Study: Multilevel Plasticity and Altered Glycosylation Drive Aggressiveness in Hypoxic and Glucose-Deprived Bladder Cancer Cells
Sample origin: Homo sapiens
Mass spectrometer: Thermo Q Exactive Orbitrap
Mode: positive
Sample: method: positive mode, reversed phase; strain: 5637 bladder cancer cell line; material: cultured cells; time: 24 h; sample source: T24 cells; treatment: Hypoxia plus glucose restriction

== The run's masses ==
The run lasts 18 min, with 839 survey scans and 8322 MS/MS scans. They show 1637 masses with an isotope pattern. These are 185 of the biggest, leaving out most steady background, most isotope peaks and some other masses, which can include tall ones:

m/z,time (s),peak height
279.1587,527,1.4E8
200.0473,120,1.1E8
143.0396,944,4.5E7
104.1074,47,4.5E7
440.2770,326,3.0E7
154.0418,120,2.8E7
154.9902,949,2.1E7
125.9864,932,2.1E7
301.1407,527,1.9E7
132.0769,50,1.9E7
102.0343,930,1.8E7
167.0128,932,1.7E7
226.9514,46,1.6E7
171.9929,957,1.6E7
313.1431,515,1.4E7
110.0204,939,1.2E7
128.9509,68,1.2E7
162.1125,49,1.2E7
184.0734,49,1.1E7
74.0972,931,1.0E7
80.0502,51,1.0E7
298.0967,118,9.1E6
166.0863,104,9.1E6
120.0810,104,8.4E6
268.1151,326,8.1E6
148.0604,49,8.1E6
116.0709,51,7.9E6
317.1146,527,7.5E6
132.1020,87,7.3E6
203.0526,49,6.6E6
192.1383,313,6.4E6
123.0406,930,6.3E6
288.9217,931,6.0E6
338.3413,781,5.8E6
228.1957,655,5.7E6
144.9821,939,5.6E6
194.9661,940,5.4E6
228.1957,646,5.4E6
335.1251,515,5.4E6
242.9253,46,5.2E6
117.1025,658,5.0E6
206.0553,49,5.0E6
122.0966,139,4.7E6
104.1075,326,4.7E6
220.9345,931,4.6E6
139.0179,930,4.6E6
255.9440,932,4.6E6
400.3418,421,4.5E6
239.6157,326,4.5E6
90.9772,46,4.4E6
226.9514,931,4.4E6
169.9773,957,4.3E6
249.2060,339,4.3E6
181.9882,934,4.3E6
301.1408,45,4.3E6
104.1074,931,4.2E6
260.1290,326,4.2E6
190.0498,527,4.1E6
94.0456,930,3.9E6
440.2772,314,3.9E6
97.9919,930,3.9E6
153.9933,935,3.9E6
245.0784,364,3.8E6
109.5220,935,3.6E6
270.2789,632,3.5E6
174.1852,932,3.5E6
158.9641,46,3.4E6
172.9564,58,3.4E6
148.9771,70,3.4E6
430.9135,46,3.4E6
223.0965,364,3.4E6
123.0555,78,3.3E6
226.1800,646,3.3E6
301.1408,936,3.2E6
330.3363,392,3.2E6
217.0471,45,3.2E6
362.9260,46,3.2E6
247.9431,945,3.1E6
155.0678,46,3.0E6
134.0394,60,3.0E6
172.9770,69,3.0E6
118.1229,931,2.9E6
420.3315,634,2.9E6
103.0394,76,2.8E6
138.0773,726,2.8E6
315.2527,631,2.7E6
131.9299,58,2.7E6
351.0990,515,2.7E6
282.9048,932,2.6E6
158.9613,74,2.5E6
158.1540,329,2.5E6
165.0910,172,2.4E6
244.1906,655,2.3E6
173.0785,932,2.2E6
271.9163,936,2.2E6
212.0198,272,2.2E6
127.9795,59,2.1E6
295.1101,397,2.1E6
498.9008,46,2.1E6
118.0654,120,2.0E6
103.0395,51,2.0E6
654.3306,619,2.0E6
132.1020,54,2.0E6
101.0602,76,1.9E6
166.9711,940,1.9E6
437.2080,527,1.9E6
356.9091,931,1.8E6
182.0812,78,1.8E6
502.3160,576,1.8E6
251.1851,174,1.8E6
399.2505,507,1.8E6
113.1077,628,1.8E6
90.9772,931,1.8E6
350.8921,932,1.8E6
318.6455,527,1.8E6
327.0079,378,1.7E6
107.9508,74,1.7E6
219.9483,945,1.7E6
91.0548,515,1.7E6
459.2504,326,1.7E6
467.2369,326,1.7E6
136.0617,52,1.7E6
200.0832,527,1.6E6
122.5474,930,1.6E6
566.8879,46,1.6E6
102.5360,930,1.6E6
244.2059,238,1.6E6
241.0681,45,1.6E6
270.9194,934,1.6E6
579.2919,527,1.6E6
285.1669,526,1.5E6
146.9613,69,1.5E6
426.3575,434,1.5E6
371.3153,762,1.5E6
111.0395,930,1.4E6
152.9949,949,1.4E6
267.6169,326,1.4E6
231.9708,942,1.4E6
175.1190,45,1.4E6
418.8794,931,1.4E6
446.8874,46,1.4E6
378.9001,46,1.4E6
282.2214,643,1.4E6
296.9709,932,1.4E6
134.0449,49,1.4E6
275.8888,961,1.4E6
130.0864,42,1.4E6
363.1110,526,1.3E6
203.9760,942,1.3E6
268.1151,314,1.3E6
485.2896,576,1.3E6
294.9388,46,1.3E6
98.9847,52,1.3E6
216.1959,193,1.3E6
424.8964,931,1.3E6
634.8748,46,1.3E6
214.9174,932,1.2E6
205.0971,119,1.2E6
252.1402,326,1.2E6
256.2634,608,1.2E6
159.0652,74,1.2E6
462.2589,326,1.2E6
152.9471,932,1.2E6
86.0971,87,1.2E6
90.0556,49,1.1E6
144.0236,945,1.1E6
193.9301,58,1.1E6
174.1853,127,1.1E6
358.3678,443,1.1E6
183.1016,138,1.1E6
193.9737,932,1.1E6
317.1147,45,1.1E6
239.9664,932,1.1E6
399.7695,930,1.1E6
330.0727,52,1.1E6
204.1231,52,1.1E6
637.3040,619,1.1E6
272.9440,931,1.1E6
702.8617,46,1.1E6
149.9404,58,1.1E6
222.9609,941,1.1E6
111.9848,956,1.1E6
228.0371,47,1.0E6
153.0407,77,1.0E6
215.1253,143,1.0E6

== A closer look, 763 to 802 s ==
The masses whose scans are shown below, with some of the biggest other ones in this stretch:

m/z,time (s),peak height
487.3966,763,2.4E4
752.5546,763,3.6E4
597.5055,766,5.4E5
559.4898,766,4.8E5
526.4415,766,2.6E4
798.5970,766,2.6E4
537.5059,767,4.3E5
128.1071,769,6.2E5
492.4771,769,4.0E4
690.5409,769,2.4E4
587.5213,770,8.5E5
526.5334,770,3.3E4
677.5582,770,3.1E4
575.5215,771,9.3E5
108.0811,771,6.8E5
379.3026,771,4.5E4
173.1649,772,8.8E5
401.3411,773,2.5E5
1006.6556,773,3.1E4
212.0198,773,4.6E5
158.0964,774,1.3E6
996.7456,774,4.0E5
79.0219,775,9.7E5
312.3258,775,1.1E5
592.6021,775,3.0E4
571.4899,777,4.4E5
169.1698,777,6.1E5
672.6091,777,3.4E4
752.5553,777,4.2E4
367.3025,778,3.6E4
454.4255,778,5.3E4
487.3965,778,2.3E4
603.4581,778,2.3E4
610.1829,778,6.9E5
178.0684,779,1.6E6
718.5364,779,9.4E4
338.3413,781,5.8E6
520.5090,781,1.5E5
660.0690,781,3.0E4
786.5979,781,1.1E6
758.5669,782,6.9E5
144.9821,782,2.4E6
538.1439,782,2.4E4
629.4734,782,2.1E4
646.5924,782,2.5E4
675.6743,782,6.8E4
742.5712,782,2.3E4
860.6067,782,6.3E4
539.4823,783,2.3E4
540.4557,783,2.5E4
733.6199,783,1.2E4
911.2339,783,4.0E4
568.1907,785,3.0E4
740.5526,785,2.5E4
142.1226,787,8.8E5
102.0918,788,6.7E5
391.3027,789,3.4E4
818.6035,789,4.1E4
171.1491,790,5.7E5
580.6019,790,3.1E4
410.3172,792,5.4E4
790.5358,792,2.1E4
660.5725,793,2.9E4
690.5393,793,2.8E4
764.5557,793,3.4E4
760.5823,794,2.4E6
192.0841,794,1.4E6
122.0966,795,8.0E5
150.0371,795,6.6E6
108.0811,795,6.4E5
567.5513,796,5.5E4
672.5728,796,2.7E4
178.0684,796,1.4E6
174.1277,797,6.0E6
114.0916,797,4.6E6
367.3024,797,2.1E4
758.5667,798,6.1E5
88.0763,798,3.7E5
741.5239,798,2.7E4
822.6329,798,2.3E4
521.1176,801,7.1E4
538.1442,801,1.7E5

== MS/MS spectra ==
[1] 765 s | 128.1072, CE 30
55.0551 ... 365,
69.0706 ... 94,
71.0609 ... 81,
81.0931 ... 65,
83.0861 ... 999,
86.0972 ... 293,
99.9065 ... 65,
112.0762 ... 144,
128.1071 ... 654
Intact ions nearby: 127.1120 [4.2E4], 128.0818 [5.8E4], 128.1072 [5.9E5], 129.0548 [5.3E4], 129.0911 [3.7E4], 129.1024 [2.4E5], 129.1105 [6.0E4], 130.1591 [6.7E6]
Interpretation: Tentatively N-Cyclohexylformamide, O=CNC1CCCCC1 (C7H13NO, [M+H]+).
Possible structures for C7H13NO [M+H]+ (probability): N-Cyclohexylformamide, O=CNC1CCCCC1 0.54; Cyclohexanecarboxamide, NC(=O)C1CCCCC1 0.04; something else 0.42
Annotated peaks: 55.0551 C4H7+; 69.0706 C5H9+; 83.0861 C6H11+; 86.0972 C5H12N+; 112.0762 C6H10NO+; 128.1071 precursor

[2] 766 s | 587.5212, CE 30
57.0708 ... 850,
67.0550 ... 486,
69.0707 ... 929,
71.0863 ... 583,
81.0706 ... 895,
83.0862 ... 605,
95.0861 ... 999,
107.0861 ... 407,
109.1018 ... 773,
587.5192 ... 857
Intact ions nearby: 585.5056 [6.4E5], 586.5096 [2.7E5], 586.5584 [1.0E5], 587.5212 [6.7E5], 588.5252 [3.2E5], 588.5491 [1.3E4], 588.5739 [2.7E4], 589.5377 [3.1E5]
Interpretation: Candidate ion formulas, none certain: C35H71O6+, score 0.30; C42H67O+, score 0.15. Small ions: 109.1018 C8H13+, 107.0861 C8H11+, 95.0861 C7H11+, 83.0862 C6H11+, 81.0706 C6H9+, 71.0863 C5H11+, 69.0707 C5H9+, 67.0550 C5H7+, 57.0708 C4H9+.

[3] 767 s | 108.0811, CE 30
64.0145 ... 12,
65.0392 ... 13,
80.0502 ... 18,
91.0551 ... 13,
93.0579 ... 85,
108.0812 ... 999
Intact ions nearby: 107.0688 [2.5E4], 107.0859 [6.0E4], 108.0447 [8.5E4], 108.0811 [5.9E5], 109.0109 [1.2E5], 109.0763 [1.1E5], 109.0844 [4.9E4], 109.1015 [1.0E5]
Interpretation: C7H10N+; most likely C7H9N as [M+H]+. No structure assigned.
Possible structures for C7H9N [M+H]+ (probability): 4-Methylaniline, Cc1ccc(N)cc1 0.13; 3-ethylpyridine, CCc1cccnc1 0.08; o-Toluidine, Cc1ccccc1N 0.08; something else 0.71
Annotated peaks: 65.0392 C5H5+; 80.0502 C5H6N+; 91.0551 C7H7+; 93.0579 C6H7N+•; 108.0812 precursor

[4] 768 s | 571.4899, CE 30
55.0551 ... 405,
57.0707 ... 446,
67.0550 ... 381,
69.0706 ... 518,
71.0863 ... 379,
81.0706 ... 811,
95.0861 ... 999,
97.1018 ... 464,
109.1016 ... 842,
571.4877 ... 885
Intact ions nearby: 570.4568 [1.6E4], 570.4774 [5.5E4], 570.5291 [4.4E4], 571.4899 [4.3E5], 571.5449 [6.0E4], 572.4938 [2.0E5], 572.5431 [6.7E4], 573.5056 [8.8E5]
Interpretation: Small ions: 109.1016 C8H13+, 97.1018 C7H13+, 95.0861 C7H11+, 81.0706 C6H9+, 71.0863 C5H11+, 69.0706 C5H9+, 67.0550 C5H7+, 57.0707 C4H9+, 55.0551 C4H7+.

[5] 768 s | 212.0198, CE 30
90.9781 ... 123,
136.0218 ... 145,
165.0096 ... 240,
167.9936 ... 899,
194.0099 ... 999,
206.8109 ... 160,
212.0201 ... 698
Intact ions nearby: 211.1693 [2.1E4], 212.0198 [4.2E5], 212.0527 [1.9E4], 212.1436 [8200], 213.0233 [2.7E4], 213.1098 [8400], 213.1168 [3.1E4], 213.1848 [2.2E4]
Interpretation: Tentatively 2-(1,3-benzothiazol-2-ylsulfanyl)ethanol, OCCSc1nc2ccccc2s1 (C9H9NOS2, [M+H]+). Class: Benzothiazoles.
Possible structures for C9H9NOS2 [M+H]+ (probability): 2-(1,3-benzothiazol-2-ylsulfanyl)ethanol, OCCSc1nc2ccccc2s1 0.70; something else 0.30
Annotated peaks: 136.0218 C7H6NS+; 167.9936 C7H6NS2+; 194.0099 C9H8NS2+; 212.0201 precursor

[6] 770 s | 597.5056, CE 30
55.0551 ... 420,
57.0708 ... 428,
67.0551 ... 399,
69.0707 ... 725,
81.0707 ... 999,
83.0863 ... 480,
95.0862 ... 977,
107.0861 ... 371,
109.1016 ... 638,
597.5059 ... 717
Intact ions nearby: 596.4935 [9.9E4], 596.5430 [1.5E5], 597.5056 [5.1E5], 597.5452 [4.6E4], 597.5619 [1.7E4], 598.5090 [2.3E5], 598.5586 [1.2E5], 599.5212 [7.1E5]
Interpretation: Small ions: 109.1016 C8H13+, 107.0861 C8H11+, 95.0862 C7H11+, 83.0863 C6H11+, 81.0707 C6H9+, 69.0707 C5H9+, 67.0551 C5H7+, 57.0708 C4H9+, 55.0551 C4H7+.

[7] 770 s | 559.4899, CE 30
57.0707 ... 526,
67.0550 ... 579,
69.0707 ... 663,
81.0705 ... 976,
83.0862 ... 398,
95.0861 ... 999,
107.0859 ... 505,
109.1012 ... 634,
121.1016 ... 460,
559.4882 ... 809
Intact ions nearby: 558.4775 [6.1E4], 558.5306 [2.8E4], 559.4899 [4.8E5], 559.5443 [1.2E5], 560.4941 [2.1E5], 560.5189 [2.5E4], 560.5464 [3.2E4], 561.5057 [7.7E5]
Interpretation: Small ions: 121.1016 C9H13+, 109.1012 C8H13+, 107.0859 C8H11+, 95.0861 C7H11+, 83.0862 C6H11+, 81.0705 C6H9+, 69.0707 C5H9+, 67.0550 C5H7+, 57.0707 C4H9+.

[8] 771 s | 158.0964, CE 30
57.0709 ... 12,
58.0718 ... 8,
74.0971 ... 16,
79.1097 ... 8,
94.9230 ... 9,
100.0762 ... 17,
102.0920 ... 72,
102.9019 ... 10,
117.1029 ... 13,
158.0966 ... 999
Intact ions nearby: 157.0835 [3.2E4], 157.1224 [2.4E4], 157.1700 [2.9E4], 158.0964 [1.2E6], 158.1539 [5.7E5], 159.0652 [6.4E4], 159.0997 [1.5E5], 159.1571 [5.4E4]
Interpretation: Tentative composition C11H12N+. This scan alone may not settle the call.

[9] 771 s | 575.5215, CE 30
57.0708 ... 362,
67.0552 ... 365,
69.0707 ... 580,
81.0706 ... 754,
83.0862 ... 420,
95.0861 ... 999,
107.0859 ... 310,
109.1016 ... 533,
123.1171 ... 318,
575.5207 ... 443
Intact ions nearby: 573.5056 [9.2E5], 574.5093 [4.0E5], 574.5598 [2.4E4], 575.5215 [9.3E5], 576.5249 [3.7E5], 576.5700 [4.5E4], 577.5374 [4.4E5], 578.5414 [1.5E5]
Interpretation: Candidate ion formulas, none certain: C41H67O+, score 0.50. Small ions: 123.1171 C9H15+, 109.1016 C8H13+, 107.0859 C8H11+, 95.0861 C7H11+, 83.0862 C6H11+, 81.0706 C6H9+, 69.0707 C5H9+, 67.0552 C5H7+, 57.0708 C4H9+.

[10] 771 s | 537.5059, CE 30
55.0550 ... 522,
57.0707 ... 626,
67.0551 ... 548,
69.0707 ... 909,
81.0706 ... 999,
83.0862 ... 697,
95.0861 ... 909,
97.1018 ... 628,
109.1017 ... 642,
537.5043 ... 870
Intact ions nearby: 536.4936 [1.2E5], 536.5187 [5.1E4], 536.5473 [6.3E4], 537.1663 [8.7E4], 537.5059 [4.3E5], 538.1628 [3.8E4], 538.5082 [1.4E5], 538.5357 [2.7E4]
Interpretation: Candidate ion formulas, none certain: C35H69OS+, score 0.46. Small ions: 109.1017 C8H13+, 97.1018 C7H13+, 95.0861 C7H11+, 83.0862 C6H11+, 81.0706 C6H9+, 69.0707 C5H9+, 67.0551 C5H7+, 57.0707 C4H9+, 55.0550 C4H7+.

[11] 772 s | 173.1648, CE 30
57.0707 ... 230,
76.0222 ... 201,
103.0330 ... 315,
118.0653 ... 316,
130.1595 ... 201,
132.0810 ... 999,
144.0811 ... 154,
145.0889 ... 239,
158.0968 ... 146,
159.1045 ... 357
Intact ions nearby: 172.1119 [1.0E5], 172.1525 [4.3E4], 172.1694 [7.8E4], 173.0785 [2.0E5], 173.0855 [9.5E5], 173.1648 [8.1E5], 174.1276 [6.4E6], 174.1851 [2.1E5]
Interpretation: Tentative composition C9H21N2O+. The call may need more than this one scan. Some main peaks are unassigned, so the spectrum may be mixed. The spectrum may be mixed.

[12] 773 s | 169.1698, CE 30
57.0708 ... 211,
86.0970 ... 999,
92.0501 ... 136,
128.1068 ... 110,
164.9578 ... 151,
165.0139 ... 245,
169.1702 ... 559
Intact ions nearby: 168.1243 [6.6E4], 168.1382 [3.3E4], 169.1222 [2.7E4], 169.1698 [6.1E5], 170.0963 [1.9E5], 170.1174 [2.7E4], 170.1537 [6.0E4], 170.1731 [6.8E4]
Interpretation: Composition C10H21N2+; not identified further.
Annotated peaks: 57.0708 C4H9+; 86.0970 C5H12N+; 169.1702 precursor

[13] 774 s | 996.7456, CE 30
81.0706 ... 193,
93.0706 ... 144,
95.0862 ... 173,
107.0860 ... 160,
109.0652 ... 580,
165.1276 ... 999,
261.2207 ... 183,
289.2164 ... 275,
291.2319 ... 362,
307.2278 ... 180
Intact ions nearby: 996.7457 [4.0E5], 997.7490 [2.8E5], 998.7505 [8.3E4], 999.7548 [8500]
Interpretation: Small ions: 109.0652 C7H9O+, 107.0860 C8H11+, 95.0862 C7H11+, 93.0706 C7H9+, 81.0706 C6H9+.

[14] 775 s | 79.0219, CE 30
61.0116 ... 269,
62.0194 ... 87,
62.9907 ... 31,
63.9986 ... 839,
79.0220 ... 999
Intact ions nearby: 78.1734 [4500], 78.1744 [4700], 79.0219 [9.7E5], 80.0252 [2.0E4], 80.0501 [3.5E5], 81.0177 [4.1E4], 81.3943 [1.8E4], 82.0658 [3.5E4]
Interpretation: Tentative composition C2H7OS+.
Possible structures for C2H6OS [M+H]+ (probability): Dimethyl sulfoxide, C[S+](C)[O-] 0.41; 2-Mercaptoethanol, OCCS 0.04; something else 0.55
Annotated peaks: 61.0116 C2H5S+; 79.0220 precursor

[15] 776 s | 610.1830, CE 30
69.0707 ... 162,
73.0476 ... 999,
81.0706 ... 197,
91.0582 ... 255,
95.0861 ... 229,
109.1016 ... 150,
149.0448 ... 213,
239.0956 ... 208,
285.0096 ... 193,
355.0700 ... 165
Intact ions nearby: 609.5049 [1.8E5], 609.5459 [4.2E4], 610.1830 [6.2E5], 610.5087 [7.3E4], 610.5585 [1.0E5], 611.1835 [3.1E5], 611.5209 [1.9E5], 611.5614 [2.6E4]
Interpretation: Reads as siloxane background ion.

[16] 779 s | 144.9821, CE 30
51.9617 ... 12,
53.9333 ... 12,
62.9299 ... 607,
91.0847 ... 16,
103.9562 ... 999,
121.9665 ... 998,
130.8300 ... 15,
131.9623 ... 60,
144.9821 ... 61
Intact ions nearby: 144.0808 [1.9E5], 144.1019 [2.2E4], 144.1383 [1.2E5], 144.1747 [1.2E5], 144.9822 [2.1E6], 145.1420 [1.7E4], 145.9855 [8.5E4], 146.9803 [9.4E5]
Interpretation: Reads as inorganic or metal-containing ion.

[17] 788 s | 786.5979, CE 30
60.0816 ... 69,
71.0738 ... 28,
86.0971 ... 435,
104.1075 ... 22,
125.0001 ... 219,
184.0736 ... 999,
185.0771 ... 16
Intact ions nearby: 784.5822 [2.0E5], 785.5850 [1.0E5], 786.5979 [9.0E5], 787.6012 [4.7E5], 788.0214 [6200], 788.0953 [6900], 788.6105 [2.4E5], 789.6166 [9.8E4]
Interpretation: [M+H]+ of PC 36:2, C44H84NO8P (rule-based lipid annotation). Sum composition; the individual chains are not resolved.
Annotated peaks: 60.0816 C3H10N+; 86.0971 C5H12N+; 125.0001 C2H6O4P+; 184.0736 C5H15NO4P+

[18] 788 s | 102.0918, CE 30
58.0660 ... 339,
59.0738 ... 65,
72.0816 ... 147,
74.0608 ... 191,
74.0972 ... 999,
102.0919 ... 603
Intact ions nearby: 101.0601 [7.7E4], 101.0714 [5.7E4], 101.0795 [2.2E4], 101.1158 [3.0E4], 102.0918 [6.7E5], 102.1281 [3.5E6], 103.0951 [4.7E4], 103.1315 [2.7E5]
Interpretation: Composition C5H12NO+; not identified further.
Annotated peaks: 58.0660 C3H8N+; 72.0816 C4H10N+; 74.0608 C3H8NO+; 74.0972 C4H12N+; 102.0919 precursor

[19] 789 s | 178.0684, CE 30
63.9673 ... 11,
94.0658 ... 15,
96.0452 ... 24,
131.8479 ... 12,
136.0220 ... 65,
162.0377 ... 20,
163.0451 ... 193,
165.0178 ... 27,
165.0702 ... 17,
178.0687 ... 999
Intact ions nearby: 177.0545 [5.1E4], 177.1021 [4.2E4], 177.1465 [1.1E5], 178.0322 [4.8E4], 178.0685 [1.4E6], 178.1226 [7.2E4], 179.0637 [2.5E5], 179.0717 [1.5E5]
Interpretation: C10H12NS+; most likely C10H11NS as [M+H]+. No structure assigned.
Possible structures for C10H11NS [M+H]+ (probability): 2-propan-2-yl-1,3-benzothiazole, CC(C)c1nc2ccccc2s1 0.07; 2-propan-2-ylthieno[2,3-b]pyridine, CC(C)c1cc2cccnc2s1 0.04; something else 0.89
Annotated peaks: 94.0658 C6H8N+; 136.0220 C7H6NS+; 162.0377 C9H8NS+; 163.0451 C9H9NS+•; 178.0687 precursor

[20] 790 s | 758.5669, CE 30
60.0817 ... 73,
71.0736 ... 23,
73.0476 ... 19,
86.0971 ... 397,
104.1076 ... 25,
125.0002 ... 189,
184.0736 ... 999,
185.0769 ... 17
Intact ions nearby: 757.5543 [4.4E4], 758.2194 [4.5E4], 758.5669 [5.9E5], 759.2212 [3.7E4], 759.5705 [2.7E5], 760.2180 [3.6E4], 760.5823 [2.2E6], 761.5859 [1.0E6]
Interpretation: phosphatidylcholine; PC 34:2; C42H80NO8P; [M+H]+.
Annotated peaks: 60.0817 C3H10N+; 86.0971 C5H12N+; 125.0002 C2H6O4P+; 184.0736 C5H15NO4P+

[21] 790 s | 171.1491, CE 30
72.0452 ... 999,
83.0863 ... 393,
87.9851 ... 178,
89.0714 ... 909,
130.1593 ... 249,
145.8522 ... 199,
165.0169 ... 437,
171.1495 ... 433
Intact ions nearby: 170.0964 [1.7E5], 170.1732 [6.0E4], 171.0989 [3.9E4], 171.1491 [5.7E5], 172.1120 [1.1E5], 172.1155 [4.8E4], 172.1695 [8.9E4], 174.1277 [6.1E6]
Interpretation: C9H19N2O+; most likely C9H18N2O as [M+H]+. No structure assigned.
Possible structures for C9H18N2O [M+H]+ (probability): 3-Cyclohexyl-1,1-dimethylurea, CN(C)C(=O)NC1CCCCC1 0.34; something else 0.66
Annotated peaks: 72.0452 C3H6NO+; 83.0863 C6H11+; 89.0714 C3H9N2O+; 171.1495 precursor

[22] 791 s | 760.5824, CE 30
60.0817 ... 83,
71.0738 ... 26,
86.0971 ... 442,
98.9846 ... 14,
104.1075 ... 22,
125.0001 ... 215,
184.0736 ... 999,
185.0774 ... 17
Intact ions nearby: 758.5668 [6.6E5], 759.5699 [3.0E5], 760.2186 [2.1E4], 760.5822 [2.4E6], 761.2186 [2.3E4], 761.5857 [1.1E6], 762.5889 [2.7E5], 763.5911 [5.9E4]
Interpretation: phosphatidylcholine; PC 34:1; C42H82NO8P; [M+H]+.
Annotated peaks: 60.0817 C3H10N+; 86.0971 C5H12N+; 125.0001 C2H6O4P+; 184.0736 C5H15NO4P+

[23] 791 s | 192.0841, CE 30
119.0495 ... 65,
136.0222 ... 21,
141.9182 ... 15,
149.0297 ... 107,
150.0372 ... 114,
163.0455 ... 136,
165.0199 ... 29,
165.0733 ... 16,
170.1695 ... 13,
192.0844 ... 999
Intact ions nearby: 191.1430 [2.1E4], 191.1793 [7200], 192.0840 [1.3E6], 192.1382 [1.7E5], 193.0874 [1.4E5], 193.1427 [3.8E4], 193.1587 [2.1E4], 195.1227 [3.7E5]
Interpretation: Composition C11H14NS+; not identified further.
Annotated peaks: 136.0222 C7H6NS+; 149.0297 C8H7NS+•; 150.0372 C8H8NS+; 163.0455 C9H9NS+•; 165.0733 C10H13S+; 192.0844 precursor

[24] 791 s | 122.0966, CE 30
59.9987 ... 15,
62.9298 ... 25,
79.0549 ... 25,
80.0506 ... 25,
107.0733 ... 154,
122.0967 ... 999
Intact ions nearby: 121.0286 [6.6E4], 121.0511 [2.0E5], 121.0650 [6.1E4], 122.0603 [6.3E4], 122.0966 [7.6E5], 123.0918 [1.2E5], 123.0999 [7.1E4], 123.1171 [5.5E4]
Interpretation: C8H12N+; most likely C8H11N as [M+H]+. No structure assigned.
Possible structures for C8H11N [M+H]+ (probability): N,N-Dimethylaniline, CN(C)c1ccccc1 0.41; 3-methylidenehepta-4,6-dien-2-imine, C=CC=CC(=C)C(C)=N 0.04; 2,4,6-Trimethylpyridine, Cc1cc(C)nc(C)c1 0.04; something else 0.51
Annotated peaks: 79.0549 C6H7+; 80.0506 C5H6N+; 107.0733 C7H9N+•; 122.0967 precursor

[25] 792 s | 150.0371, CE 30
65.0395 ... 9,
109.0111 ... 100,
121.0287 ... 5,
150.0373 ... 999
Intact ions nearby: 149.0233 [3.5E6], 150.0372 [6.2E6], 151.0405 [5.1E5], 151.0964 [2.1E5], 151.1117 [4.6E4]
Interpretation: Composition C8H8NS+; not identified further.
Annotated peaks: 65.0395 C5H5+; 109.0111 C6H5S+; 150.0373 precursor

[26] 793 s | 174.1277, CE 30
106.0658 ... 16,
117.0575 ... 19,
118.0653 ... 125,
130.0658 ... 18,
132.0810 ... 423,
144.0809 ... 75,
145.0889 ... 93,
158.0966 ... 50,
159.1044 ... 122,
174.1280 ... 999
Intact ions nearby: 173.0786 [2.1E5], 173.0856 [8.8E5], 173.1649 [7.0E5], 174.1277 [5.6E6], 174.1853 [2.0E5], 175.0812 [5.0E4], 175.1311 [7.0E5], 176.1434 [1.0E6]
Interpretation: 2,2,4-Trimethyl-1,2-dihydroquinoline, C12H15N, [M+H]+, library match (level 2). SMILES C1=C(C)c2ccccc2NC1(C)C.
Annotated peaks: 118.0653 C8H8N+; 132.0810 C9H10N+; 144.0809 C10H10N+; 145.0889 C10H11N+•; 158.0966 C11H12N+; 159.1044 C11H13N+•; 174.1280 precursor

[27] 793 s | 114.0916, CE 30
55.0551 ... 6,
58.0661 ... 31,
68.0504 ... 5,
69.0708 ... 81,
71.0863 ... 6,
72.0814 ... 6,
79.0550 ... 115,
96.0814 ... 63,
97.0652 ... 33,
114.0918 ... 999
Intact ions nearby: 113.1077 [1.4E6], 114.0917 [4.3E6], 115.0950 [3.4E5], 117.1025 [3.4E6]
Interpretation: Composition C6H12NO+; not identified further.
Annotated peaks: 55.0551 C4H7+; 58.0661 C3H8N+; 68.0504 C4H6N+; 69.0708 C5H9+; 71.0863 C5H11+; 72.0814 C4H10N+; 79.0550 C6H7+; 96.0814 C6H10N+; 97.0652 C6H9O+; 114.0918 precursor

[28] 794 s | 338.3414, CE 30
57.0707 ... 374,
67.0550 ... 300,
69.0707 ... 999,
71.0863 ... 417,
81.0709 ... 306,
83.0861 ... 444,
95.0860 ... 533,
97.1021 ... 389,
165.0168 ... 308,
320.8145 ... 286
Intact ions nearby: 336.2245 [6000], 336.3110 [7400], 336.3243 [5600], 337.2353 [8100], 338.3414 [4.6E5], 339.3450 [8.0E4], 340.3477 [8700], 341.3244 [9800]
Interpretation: Composition C22H44NO+; not identified further. Class: Fatty Acyls.
Annotated peaks: 57.0707 C4H9+; 67.0550 C5H7+; 69.0707 C5H9+; 71.0863 C5H11+; 81.0709 C6H9+; 83.0861 C6H11+; 95.0860 C7H11+; 97.1021 C7H13+

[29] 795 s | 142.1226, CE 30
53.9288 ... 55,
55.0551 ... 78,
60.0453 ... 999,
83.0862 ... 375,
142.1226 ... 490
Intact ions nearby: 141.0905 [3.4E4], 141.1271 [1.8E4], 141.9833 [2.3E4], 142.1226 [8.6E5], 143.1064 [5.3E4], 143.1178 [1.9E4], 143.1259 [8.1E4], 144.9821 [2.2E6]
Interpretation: C8H16NO+; most likely C8H15NO as [M+H]+. No structure assigned.
Possible structures for C8H15NO [M+H]+ (probability): N-Cyclohexylacetamide, CC(=O)NC1CCCCC1 0.47; something else 0.53
Annotated peaks: 55.0551 C4H7+; 60.0453 C2H6NO+; 83.0862 C6H11+; 142.1226 precursor

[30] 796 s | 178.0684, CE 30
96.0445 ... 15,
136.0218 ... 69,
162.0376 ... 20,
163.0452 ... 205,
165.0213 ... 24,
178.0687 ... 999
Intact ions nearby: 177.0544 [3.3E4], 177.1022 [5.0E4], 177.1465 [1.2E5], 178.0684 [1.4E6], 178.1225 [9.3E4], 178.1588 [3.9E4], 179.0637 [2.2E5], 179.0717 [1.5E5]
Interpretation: C10H12NS+; most likely C10H11NS as [M+H]+. No structure assigned.
Possible structures for C10H11NS [M+H]+ (probability): 2-propan-2-yl-1,3-benzothiazole, CC(C)c1nc2ccccc2s1 0.07; 2-propan-2-ylthieno[2,3-b]pyridine, CC(C)c1cc2cccnc2s1 0.04; something else 0.89
Annotated peaks: 136.0218 C7H6NS+; 162.0376 C9H8NS+; 163.0452 C9H9NS+•; 178.0687 precursor

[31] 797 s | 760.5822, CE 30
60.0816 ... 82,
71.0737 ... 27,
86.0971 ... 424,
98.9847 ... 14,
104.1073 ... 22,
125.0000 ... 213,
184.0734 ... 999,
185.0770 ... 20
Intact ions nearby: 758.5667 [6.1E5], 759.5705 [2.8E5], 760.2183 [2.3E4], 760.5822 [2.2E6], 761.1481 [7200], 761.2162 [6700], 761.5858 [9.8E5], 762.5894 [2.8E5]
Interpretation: phosphatidylcholine; PC 34:1; C42H82NO8P; [M+H]+.
Annotated peaks: 60.0816 C3H10N+; 86.0971 C5H12N+; 125.0000 C2H6O4P+; 184.0734 C5H15NO4P+

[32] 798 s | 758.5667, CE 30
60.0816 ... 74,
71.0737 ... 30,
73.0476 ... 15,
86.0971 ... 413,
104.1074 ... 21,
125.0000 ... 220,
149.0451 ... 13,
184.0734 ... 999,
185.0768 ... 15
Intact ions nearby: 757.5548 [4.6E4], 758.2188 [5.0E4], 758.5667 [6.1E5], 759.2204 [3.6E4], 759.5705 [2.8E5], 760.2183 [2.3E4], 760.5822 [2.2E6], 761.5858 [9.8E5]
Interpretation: phosphatidylcholine; PC 34:2; C42H80NO8P; [M+H]+.
Annotated peaks: 60.0816 C3H10N+; 86.0971 C5H12N+; 125.0000 C2H6O4P+; 184.0734 C5H15NO4P+

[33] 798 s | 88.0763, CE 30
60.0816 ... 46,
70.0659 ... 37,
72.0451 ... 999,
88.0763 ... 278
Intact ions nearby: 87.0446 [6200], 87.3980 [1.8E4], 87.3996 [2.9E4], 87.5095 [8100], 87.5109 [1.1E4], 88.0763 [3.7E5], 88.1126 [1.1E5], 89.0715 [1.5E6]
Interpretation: C4H10NO+; most likely C4H9NO as [M+H]+. No structure assigned.
Possible structures for C4H9NO [M+H]+ (probability): Dimethylacetamide, CC(=O)N(C)C 0.18; Butyramide, CCCC(N)=O 0.14; Isobutyramide, CC(C)C(N)=O 0.11; 3-aminobut-3-en-1-ol, C=C(N)CCO 0.04; 3-iminobutan-1-ol, CC(=N)CCO 0.04; something else 0.49
Annotated peaks: 60.0816 C3H10N+; 72.0451 C3H6NO+; 88.0763 precursor

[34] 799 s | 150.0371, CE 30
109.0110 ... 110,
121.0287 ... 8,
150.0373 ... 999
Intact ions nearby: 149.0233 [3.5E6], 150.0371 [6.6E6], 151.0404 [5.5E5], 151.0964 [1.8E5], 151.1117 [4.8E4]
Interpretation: Composition C8H8NS+; not identified further. Class: Benzothiazoles.
Annotated peaks: 109.0110 C6H5S+; 150.0373 precursor

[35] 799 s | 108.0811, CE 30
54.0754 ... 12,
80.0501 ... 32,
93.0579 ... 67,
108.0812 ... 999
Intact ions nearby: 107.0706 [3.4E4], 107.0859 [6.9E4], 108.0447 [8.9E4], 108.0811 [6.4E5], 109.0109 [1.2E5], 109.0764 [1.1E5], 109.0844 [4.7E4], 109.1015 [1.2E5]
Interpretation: Composition C7H10N+; not identified further.
Possible structures for C7H9N [M+H]+ (probability): 3-ethylpyridine, CCc1cccnc1 0.11; 4-Methylaniline, Cc1ccc(N)cc1 0.09; N-Methylaniline, CNc1ccccc1 0.04; 2-ethylpyridine, CCc1ccccn1 0.03; something else 0.73
Annotated peaks: 80.0501 C5H6N+; 93.0579 C6H7N+•; 108.0812 precursor

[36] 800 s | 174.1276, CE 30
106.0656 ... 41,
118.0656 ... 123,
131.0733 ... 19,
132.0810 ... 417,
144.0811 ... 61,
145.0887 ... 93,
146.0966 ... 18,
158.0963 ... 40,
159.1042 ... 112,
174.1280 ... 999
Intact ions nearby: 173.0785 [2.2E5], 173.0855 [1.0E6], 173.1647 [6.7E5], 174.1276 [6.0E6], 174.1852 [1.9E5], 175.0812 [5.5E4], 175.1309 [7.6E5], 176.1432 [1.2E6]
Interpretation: C12H15N, seen as [M+H]+. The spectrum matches 2,2,4-Trimethyl-1,2-dihydroquinoline, CC1=CC(C)(C)Nc2ccccc21 (MSI level 2). Compound class: Organoheterocyclic compounds / Quinolines and derivatives.
Annotated peaks: 118.0656 C8H8N+; 132.0810 C9H10N+; 144.0811 C10H10N+; 145.0887 C10H11N+•; 158.0963 C11H12N+; 159.1042 C11H13N+•; 174.1280 precursor

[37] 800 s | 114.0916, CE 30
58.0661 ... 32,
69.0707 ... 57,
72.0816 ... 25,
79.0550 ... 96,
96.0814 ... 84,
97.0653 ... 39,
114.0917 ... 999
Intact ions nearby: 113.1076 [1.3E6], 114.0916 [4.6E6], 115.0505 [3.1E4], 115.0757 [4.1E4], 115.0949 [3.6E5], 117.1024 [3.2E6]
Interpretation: Composition C6H12NO+; not identified further.
Annotated peaks: 58.0661 C3H8N+; 69.0707 C5H9+; 72.0816 C4H10N+; 79.0550 C6H7+; 96.0814 C6H10N+; 97.0653 C6H9O+; 114.0917 precursor

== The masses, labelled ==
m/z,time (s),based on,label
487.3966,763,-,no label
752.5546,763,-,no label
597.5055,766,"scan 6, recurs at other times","no label (perhaps background, or a peak's tail)"
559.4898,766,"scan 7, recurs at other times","no label (perhaps background, or a peak's tail)"
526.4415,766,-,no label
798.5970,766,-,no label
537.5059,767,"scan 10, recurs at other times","no label (perhaps background, or a peak's tail)"
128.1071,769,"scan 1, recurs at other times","tentatively N-Cyclohexylformamide, C7H13NO [M+H]+ (perhaps background, or a peak's tail)"
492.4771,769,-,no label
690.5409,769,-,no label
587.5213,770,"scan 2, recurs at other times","no label (perhaps background, or a peak's tail)"
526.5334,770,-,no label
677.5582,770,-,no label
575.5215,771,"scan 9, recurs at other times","no label (perhaps background, or a peak's tail)"
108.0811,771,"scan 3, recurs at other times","probably C7H9N [M+H]+ (perhaps background, or a peak's tail)"
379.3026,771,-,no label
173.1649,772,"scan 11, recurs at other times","tentatively C9H21N2O+ (the spectrum may be mixed) (perhaps background, or a peak's tail)"
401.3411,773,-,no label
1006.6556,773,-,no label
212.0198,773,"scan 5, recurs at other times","tentatively 2-(1,3-benzothiazol-2-ylsulfanyl)ethanol, C9H9NOS2 [M+H]+, usually a lab contaminant (perhaps background, or a peak's tail)"
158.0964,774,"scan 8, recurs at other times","tentatively C11H12N+ (perhaps background, or a peak's tail)"
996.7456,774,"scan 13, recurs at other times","no label (perhaps background, or a peak's tail)"
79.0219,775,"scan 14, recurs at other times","tentatively C2H7OS+ (perhaps background, or a peak's tail)"
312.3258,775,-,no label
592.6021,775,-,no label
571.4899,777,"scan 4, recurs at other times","no label (perhaps background, or a peak's tail)"
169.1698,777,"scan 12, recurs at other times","C10H21N2+ (perhaps background, or a peak's tail)"
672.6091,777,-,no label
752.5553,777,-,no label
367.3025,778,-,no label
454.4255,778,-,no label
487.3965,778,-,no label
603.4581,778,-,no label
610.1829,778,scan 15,probably a siloxane background ion
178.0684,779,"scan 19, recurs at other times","probably C10H11NS [M+H]+ (perhaps background, or a peak's tail)"
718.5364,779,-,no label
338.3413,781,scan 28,C22H44NO+
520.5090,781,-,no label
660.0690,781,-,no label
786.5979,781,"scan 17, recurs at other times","PC 36:2, C44H84NO8P [M+H]+ (perhaps background, or a peak's tail)"
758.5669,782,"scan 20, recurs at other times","PC 34:2, C42H80NO8P [M+H]+ (perhaps background, or a peak's tail)"
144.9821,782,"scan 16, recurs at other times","probably an inorganic or metal-containing ion (perhaps background, or a peak's tail)"
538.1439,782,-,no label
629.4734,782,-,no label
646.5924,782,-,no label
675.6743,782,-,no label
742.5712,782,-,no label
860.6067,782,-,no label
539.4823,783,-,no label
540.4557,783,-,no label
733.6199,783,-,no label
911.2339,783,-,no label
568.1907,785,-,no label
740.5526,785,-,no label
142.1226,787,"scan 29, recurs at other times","probably C8H15NO [M+H]+ (perhaps background, or a peak's tail)"
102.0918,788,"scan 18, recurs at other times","C5H12NO+ (perhaps background, or a peak's tail)"
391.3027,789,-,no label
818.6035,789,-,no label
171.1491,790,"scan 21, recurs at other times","probably C9H18N2O [M+H]+ (perhaps background, or a peak's tail)"
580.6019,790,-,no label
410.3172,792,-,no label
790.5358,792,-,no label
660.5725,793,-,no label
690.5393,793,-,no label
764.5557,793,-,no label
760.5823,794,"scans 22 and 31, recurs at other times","PC 34:1, C42H82NO8P [M+H]+ (perhaps background, or a peak's tail)"
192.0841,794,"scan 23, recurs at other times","C11H14NS+ (perhaps background, or a peak's tail)"
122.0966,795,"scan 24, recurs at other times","probably C8H11N [M+H]+ (perhaps background, or a peak's tail)"
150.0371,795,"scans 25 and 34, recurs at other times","C8H8NS+ (perhaps background, or a peak's tail)"
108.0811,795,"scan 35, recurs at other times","C7H10N+ (perhaps background, or a peak's tail)"
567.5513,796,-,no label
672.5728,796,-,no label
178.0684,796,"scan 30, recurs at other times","probably C10H11NS [M+H]+ (perhaps background, or a peak's tail)"
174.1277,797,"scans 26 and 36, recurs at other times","putatively 2,2,4-Trimethyl-1,2-dihydroquinoline, C12H15N [M+H]+, usually a lab contaminant (perhaps background, or a peak's tail)"
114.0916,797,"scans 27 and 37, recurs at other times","C6H12NO+ (perhaps background, or a peak's tail)"
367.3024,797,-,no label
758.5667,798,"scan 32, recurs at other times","PC 34:2, C42H80NO8P [M+H]+ (perhaps background, or a peak's tail)"
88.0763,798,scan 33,probably C4H9NO [M+H]+
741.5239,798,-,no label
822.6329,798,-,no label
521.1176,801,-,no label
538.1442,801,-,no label